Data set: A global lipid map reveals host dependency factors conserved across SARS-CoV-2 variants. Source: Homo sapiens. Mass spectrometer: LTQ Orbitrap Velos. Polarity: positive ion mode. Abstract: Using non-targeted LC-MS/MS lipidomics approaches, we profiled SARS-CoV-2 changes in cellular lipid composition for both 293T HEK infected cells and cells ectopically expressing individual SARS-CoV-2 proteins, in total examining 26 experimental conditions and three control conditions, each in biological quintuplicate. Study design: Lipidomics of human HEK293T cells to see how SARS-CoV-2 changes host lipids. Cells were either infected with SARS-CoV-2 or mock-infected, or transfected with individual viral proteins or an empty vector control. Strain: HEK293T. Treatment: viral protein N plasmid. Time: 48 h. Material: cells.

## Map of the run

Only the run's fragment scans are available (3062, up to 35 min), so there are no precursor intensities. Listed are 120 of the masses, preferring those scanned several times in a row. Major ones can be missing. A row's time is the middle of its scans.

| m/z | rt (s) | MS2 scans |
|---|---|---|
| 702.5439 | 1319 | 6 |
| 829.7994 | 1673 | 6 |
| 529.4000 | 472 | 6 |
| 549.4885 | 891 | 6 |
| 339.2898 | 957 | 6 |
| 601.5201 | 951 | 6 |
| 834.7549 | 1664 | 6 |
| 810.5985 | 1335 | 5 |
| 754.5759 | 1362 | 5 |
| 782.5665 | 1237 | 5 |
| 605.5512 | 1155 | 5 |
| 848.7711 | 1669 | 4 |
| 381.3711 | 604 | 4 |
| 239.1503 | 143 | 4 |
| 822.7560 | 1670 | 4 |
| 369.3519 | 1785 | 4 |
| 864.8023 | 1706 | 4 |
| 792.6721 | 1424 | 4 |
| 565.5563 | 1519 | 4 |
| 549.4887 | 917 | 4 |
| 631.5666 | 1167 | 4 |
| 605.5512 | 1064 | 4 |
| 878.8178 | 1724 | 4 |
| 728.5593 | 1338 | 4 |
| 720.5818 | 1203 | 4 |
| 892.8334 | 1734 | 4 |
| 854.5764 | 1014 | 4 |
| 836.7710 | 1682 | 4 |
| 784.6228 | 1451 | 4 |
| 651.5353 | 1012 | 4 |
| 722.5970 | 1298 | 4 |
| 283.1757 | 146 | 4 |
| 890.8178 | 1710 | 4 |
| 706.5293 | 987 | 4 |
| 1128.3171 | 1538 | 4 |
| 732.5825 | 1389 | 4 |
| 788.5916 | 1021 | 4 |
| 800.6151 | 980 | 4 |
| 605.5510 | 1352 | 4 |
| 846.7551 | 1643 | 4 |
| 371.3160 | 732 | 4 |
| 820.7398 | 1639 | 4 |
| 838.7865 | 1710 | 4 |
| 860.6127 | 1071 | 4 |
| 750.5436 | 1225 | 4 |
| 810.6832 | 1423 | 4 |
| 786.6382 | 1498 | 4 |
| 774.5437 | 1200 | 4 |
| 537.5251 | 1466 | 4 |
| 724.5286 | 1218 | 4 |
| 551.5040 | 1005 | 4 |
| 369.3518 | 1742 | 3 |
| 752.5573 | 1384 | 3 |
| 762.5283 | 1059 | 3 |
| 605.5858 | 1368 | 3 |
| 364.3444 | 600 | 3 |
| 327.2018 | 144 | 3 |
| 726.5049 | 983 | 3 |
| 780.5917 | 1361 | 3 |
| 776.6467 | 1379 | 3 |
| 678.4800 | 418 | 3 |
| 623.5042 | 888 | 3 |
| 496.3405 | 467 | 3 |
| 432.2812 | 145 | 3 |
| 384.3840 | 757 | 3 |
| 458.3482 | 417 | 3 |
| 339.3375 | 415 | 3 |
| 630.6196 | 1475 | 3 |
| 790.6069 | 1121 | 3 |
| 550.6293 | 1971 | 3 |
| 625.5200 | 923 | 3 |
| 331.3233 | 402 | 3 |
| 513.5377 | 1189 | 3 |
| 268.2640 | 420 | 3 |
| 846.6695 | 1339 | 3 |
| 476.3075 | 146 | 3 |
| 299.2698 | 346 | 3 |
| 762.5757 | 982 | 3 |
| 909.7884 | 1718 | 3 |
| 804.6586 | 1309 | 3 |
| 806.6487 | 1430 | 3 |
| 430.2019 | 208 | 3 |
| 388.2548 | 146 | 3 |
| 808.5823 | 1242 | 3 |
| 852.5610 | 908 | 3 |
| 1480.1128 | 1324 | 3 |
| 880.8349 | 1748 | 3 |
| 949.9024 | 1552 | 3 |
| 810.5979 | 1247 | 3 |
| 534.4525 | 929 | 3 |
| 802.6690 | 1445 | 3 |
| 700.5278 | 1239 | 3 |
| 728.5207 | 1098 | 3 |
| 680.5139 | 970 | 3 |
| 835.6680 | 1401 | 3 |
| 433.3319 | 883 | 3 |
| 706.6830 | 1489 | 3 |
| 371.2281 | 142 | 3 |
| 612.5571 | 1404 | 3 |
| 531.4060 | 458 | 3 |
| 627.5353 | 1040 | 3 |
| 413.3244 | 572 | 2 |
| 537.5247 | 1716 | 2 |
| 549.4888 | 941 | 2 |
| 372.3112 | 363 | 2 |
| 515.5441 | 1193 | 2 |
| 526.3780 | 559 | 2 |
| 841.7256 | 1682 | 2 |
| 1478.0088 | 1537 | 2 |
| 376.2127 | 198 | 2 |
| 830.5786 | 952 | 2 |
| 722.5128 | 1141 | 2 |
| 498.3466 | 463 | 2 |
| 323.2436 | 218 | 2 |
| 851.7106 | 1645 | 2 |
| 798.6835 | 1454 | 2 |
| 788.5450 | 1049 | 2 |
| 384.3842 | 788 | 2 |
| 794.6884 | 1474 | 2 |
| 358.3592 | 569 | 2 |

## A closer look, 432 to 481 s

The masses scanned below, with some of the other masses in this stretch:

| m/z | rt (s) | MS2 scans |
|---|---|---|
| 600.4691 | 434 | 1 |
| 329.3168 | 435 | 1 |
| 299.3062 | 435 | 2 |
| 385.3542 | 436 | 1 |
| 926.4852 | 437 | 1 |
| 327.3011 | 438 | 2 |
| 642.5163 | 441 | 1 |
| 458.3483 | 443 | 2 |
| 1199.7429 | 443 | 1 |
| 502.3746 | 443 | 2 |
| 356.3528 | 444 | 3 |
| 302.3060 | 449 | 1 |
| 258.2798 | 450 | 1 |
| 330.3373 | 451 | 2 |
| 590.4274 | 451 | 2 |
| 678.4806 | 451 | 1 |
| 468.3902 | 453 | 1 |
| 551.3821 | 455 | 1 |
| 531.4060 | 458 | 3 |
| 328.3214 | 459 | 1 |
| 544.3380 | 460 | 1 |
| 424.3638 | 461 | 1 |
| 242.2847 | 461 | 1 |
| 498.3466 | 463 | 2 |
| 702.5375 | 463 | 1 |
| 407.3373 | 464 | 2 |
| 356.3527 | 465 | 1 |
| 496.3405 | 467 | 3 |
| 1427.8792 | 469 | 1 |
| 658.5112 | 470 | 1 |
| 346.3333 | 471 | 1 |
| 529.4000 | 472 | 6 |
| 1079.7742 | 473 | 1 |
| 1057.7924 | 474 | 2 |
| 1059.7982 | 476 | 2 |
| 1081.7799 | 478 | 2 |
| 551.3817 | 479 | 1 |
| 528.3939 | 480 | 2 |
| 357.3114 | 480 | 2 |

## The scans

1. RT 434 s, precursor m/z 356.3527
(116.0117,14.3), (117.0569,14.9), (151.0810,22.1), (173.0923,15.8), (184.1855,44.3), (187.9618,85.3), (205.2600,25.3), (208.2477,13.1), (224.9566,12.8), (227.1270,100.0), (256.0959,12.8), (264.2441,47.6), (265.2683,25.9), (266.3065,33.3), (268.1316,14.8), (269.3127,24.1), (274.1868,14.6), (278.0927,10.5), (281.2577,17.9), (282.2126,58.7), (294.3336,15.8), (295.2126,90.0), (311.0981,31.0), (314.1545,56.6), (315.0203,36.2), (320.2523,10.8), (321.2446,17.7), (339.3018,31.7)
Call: Ion formula probably C22H46NO2+. Some main peaks are unassigned, so the spectrum may be mixed.

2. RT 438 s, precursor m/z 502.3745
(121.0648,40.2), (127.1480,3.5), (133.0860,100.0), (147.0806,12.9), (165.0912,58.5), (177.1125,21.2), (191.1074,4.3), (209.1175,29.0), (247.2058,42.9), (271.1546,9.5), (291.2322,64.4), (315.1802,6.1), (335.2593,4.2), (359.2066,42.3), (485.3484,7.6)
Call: [M+NH4]+ of C27H48O7; a weak lead is CCCCCCCCCc1ccc(OCCOCCOCCOCCOCCOCCO)cc1 or something close to it. Estimated probability 0.52.
Ranked candidates for C27H48O7 [M+NH4]+: CCCCCCCCCc1ccc(OCCOCCOCCOCCOCCOCCO)cc1: 37% | CCCCCCC(C)(C)c1ccc(OCCOCCOCCOCCOCCOCCO)cc1: 29% | CCC(C)CCC(CC)c1ccc(OCCOCCOCCOCCOCCOCCO)cc1: 4% | none of these: 30%
Peak assignments: m/z 121.0648 C8H9O+ | m/z 147.0806 C10H11O+ | m/z 165.0912 C10H13O2+ | m/z 191.1074 C12H15O2+ | m/z 209.1175 C12H17O3+ | m/z 247.2058 C17H27O+ | m/z 271.1546 C14H23O5+ | m/z 315.1802 C16H27O6+ (C11H25NO lost) | m/z 359.2066 C18H31O7+ (C9H21N lost) | m/z 485.3484 C27H49O7+ (NH3 lost)

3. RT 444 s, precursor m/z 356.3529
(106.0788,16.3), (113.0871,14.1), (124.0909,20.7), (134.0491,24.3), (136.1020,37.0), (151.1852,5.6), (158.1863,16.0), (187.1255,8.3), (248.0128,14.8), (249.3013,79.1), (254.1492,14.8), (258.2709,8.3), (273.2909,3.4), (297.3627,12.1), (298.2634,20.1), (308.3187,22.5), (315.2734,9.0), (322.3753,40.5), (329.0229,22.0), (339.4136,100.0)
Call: Ion formula probably C22H46NO2+. Some main peaks are unassigned, so the spectrum may be mixed.

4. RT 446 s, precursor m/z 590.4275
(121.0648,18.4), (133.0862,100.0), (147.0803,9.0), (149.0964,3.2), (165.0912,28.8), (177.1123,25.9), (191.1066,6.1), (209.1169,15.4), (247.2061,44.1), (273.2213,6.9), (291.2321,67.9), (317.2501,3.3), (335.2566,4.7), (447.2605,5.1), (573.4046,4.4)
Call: [M+NH4]+ of C31H56O9; a weak lead is CCCCCCCCCc1ccc(OCCOCCOCCOCCOCCOCCOCCOCCO)cc1 or something close to it. Estimated probability 0.52.
Ranked candidates for C31H56O9 [M+NH4]+: CCCCCCCCCc1ccc(OCCOCCOCCOCCOCCOCCOCCOCCO)cc1: 29% | CCC(C)CCC(CC)c1ccc(OCCOCCOCCOCCOCCOCCOCCOCCO)cc1: 4% | CCCCCCC(C)(C)c1ccc(OCCOCCOCCOCCOCCOCCOCCOCCO)cc1: 4% | CCCCC(CCCC)c1ccc(OCCOCCOCCOCCOCCOCCOCCOCCO)cc1: 3% | none of these: 60%
Peak assignments: m/z 121.0648 C8H9O+ | m/z 147.0803 C10H11O+ | m/z 165.0912 C10H13O2+ | m/z 191.1066 C12H15O2+ | m/z 209.1169 C12H17O3+ | m/z 247.2061 C17H27O+ | m/z 273.2213 C19H29O+ | m/z 291.2321 C19H31O2+ | m/z 447.2605 C22H39O9+ (C9H21N lost)

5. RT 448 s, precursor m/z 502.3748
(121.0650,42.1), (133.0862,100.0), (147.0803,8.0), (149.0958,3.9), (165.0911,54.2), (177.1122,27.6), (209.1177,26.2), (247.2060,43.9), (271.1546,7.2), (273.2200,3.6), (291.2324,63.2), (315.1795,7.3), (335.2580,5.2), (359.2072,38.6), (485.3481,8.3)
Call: [M+NH4]+ of C27H48O7; a weak lead is CCCCCCCCCc1ccc(OCCOCCOCCOCCOCCOCCO)cc1 or something close to it. Estimated probability 0.52. Class: Benzene and substituted derivatives.
Ranked candidates for C27H48O7 [M+NH4]+: CCCCCCCCCc1ccc(OCCOCCOCCOCCOCCOCCO)cc1: 37% | CCCCCCC(C)(C)c1ccc(OCCOCCOCCOCCOCCOCCO)cc1: 29% | CCC(C)CCC(CC)c1ccc(OCCOCCOCCOCCOCCOCCO)cc1: 4% | none of these: 30%
Peak assignments: m/z 121.0650 C8H9O+ | m/z 147.0803 C10H11O+ | m/z 165.0911 C10H13O2+ | m/z 209.1177 C12H17O3+ | m/z 247.2060 C17H27O+ | m/z 271.1546 C14H23O5+ | m/z 315.1795 C16H27O6+ (C11H25NO lost) | m/z 359.2072 C18H31O7+ (C9H21N lost) | m/z 485.3481 C27H49O7+ (NH3 lost)

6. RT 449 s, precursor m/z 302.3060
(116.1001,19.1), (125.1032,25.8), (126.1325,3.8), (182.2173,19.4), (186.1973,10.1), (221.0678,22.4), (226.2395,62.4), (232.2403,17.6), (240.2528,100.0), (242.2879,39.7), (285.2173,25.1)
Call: Ion formula probably C18H40NO2+. Some main peaks are unassigned, so the spectrum may be mixed.

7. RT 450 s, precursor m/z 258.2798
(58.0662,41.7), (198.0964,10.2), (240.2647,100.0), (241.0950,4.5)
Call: The ion is C16H36NO+. Some main peaks are unassigned, so the spectrum may be mixed.

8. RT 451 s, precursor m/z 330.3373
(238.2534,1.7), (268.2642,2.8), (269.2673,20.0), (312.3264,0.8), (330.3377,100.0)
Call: The ion is C20H44NO2+. A better scan would help confirm this.

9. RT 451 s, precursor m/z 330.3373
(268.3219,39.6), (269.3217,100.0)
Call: The ion is C20H44NO2+.

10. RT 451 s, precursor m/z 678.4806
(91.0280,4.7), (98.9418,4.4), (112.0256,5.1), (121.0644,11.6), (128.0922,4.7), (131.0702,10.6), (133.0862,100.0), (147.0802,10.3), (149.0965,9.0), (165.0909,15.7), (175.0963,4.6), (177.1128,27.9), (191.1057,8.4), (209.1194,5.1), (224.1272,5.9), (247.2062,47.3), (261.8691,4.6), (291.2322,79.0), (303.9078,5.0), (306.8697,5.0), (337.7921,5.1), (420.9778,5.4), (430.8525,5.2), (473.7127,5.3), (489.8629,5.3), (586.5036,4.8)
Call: [M+NH4]+ of C35H64O11; a weak lead is CCCCCCCCCc1ccc(OCCOCCOCCOCCOCCOCCOCCOCCOCCOCCO)cc1 or something close to it. Estimated probability 0.52.
Ranked candidates for C35H64O11 [M+NH4]+: CCCCCCCCCc1ccc(OCCOCCOCCOCCOCCOCCOCCOCCOCCOCCO)cc1: 34% | CC(C)CC(C)CC(C)c1ccc(OCCOCCOCCOCCOCCOCCOCCOCCOCCOCCO)cc1: 6% | CCC(C)CCC(CC)c1ccc(OCCOCCOCCOCCOCCOCCOCCOCCOCCOCCO)cc1: 6% | CCCCCCC(C)(C)c1ccc(OCCOCCOCCOCCOCCOCCOCCOCCOCCOCCO)cc1: 4% | CC(C)CCCCCCc1ccc(OCCOCCOCCOCCOCCOCCOCCOCCOCCOCCO)cc1: 3% | none of these: 47%
Peak assignments: m/z 121.0644 C8H9O+ | m/z 131.0702 C6H11O3+ | m/z 133.0862 C6H13O3+ | m/z 147.0802 C10H11O+ | m/z 149.0965 C10H13O+ | m/z 165.0909 C10H13O2+ | m/z 175.0963 C8H15O4+ | m/z 177.1128 C8H17O4+ | m/z 247.2062 C17H27O+ | m/z 291.2322 C19H31O2+

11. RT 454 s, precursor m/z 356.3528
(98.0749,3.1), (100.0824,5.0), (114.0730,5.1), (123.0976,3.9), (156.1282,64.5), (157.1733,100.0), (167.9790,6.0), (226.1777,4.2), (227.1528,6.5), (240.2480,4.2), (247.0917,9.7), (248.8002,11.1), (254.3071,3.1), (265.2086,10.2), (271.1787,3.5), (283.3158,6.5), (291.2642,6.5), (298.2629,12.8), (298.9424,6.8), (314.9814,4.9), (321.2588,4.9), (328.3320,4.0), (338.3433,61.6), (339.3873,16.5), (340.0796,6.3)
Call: Ion C22H46NO2+, likely [M+H]+ of C22H45NO2; structure open. Some main peaks are unassigned, so the spectrum may be mixed.

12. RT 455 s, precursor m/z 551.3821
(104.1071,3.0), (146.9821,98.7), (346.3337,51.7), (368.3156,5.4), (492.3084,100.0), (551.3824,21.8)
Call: Ion formula probably C32H52N2NaO4+. Another ion of the same compound would help confirm this. Estimated probability 0.63.
Peak assignments: m/z 346.3337 C23H42N2+• | m/z 368.3156 C22H42NO3+ (C10H10NNaO lost) | m/z 492.3084 C29H43NNaO4+ (C3H9N lost) | m/z 551.3824 precursor

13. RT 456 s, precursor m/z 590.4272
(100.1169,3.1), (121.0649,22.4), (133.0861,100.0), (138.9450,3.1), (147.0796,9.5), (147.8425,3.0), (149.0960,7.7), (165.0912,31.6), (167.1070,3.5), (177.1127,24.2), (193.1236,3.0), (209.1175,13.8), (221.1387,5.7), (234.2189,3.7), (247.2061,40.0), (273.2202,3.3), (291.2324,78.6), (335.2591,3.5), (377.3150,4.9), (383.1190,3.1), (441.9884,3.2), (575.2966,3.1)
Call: [M+NH4]+ of C31H56O9; a weak lead is CCCCCCCCCc1ccc(OCCOCCOCCOCCOCCOCCOCCOCCO)cc1 or something close to it. Estimated probability 0.52.
Ranked candidates for C31H56O9 [M+NH4]+: CCCCCCCCCc1ccc(OCCOCCOCCOCCOCCOCCOCCOCCO)cc1: 29% | CCC(C)CCC(CC)c1ccc(OCCOCCOCCOCCOCCOCCOCCOCCO)cc1: 4% | CCCCCCC(C)(C)c1ccc(OCCOCCOCCOCCOCCOCCOCCOCCO)cc1: 4% | CCCCC(CCCC)c1ccc(OCCOCCOCCOCCOCCOCCOCCOCCO)cc1: 3% | none of these: 60%
Peak assignments: m/z 121.0649 C8H9O+ | m/z 149.0960 C10H13O+ | m/z 165.0912 C10H13O2+ | m/z 209.1175 C12H17O3+ | m/z 247.2061 C17H27O+ | m/z 291.2324 C19H31O2+

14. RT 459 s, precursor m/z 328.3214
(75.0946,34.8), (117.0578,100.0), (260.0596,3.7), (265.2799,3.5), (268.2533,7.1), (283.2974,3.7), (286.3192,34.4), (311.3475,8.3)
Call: The ion is C20H42NO2+.

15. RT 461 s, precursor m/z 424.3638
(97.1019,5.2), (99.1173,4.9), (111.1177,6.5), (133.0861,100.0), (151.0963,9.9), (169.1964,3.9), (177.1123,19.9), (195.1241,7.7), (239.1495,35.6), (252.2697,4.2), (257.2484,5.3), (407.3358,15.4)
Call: [M+NH4]+ of C22H46O6; probably Laureth-5, CCCCCCCCCCCCOCCOCCOCCOCCOCCO or a near isomer. Estimated probability 0.77.
Peak assignments: m/z 97.1019 C7H13+ | m/z 99.1173 C7H15+ | m/z 111.1177 C8H15+ | m/z 151.0963 C6H15O4+ | m/z 239.1495 C10H23O6+ (C12H27N lost) | m/z 407.3358 C22H47O6+ (NH3 lost)

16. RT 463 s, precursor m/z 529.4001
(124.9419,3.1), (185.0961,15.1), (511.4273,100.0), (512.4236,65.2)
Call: Ion formula probably C32H53N2O4+. Some main peaks are unassigned, so the spectrum may be mixed.

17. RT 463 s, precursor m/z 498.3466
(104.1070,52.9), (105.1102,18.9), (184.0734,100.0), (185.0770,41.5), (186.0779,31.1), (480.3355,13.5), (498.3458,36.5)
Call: The ion is C24H51NO7P+. The selected precursor is its M+2 isotope peak. Estimated probability 0.93.

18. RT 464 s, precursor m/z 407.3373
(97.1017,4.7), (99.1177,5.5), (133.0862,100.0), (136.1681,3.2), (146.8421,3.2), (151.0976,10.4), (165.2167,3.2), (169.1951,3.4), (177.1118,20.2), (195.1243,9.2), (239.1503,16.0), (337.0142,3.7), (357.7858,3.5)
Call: Comes out with scan 15, and the two masses fit one molecule, C22H46O6, as [M+NH4]+ there and [M+H]+ here. [M+H]+ of C22H46O6; a weak lead is Laureth-5, CCCCCCCCCCCCOCCOCCOCCOCCOCCO or something close to it. Estimated probability 0.50. Class: Organooxygen compounds.
Peak assignments: m/z 97.1017 C7H13+ | m/z 99.1177 C7H15+ | m/z 151.0976 C6H15O4+

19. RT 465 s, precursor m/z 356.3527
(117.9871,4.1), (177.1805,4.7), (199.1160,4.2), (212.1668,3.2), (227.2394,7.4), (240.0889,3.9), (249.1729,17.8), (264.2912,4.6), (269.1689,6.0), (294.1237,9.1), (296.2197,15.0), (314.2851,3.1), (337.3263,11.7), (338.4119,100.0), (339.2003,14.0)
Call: The ion is C22H46NO2+. Some main peaks are unassigned, so the spectrum may be mixed.

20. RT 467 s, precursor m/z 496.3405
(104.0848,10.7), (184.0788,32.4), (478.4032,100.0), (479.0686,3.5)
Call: Ion formula probably C24H51NO7P+. Some main peaks are unassigned, so the spectrum may be mixed.

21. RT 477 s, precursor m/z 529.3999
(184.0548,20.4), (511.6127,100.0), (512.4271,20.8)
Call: The ion is C32H53N2O4+. A better scan would help confirm this. Some main peaks are unassigned, so the spectrum may be mixed.

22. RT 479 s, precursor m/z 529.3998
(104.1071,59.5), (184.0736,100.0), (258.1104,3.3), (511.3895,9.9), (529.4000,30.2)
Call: Tentative formulas, best first: C32H53N2O4+ 0.89. Top candidate: [M+H]+ of C32H52N2O4. If C32H53N2O4+: assigned ions: 511.3895 C32H51N2O3+, 104.1071 C5H14NO+.

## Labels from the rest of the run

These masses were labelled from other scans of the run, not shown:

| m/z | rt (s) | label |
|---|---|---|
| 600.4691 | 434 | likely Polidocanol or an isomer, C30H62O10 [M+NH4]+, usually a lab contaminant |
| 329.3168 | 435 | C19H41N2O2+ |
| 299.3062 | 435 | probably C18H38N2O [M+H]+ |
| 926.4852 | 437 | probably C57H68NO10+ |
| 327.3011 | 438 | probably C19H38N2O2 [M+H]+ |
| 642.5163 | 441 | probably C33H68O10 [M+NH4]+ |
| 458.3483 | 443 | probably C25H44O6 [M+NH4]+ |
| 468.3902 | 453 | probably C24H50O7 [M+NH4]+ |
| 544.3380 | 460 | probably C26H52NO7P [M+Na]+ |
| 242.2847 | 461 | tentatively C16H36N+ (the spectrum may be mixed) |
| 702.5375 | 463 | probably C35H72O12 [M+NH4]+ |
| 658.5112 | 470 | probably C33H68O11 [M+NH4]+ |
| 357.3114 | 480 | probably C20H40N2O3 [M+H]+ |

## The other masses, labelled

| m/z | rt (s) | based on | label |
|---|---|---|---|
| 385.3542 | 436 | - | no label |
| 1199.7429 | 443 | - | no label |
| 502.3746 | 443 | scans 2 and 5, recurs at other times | tentatively CCCCCCCCCc1ccc(OCCOCCOCCOCCOCCOCCO)cc1 or an isomer, C27H48O7 [M+NH4]+, usually a lab contaminant (perhaps background, or a peak's tail) |
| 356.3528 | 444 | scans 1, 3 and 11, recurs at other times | probably C22H45NO2 [M+H]+ (the spectrum may be mixed) (perhaps background, or a peak's tail) |
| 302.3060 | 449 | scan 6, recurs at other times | tentatively C18H40NO2+ (the spectrum may be mixed) (perhaps background, or a peak's tail) |
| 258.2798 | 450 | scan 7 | probably C16H36NO+ (the spectrum may be mixed) |
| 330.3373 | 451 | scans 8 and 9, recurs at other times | probably C20H44NO2+ (perhaps background, or a peak's tail) |
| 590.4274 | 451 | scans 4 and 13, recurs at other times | tentatively CCCCCCCCCc1ccc(OCCOCCOCCOCCOCCOCCOCCOCCO)cc1 or an isomer, C31H56O9 [M+NH4]+, usually a lab contaminant (perhaps background, or a peak's tail) |
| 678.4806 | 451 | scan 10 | tentatively CCCCCCCCCc1ccc(OCCOCCOCCOCCOCCOCCOCCOCCOCCOCCO)cc1 or an isomer, C35H64O11 [M+NH4]+, usually a lab contaminant |
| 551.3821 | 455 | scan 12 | tentatively C32H52N2NaO4+ |
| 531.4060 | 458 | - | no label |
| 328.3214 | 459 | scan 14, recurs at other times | probably C20H42NO2+ (perhaps background, or a peak's tail) |
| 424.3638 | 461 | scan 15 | likely Laureth-5 or an isomer, C22H46O6 [M+NH4]+, usually a lab contaminant |
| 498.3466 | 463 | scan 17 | perhaps an isotope peak of C24H51NO7P+ |
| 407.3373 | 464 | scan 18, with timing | probably [M+H]+ of the molecule that gives 424.3638 (likely Laureth-5 or an isomer), usually a lab contaminant |
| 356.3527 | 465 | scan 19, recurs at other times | probably C22H46NO2+ (the spectrum may be mixed) (perhaps background, or a peak's tail) |
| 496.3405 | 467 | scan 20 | tentatively C24H51NO7P+ (the spectrum may be mixed) |
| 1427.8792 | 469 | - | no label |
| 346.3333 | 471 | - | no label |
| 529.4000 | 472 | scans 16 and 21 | tentatively C32H53N2O4+ (the spectrum may be mixed) |
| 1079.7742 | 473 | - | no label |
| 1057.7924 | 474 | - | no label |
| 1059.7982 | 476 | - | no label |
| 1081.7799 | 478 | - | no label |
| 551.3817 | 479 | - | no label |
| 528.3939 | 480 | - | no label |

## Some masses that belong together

- At 461 s, 2 masses probably come from one molecule, likely Laureth-5 or an isomer (C22H46O6), usually a lab contaminant: 424.3638 [M+NH4]+ and 407.3373 [M+H]+.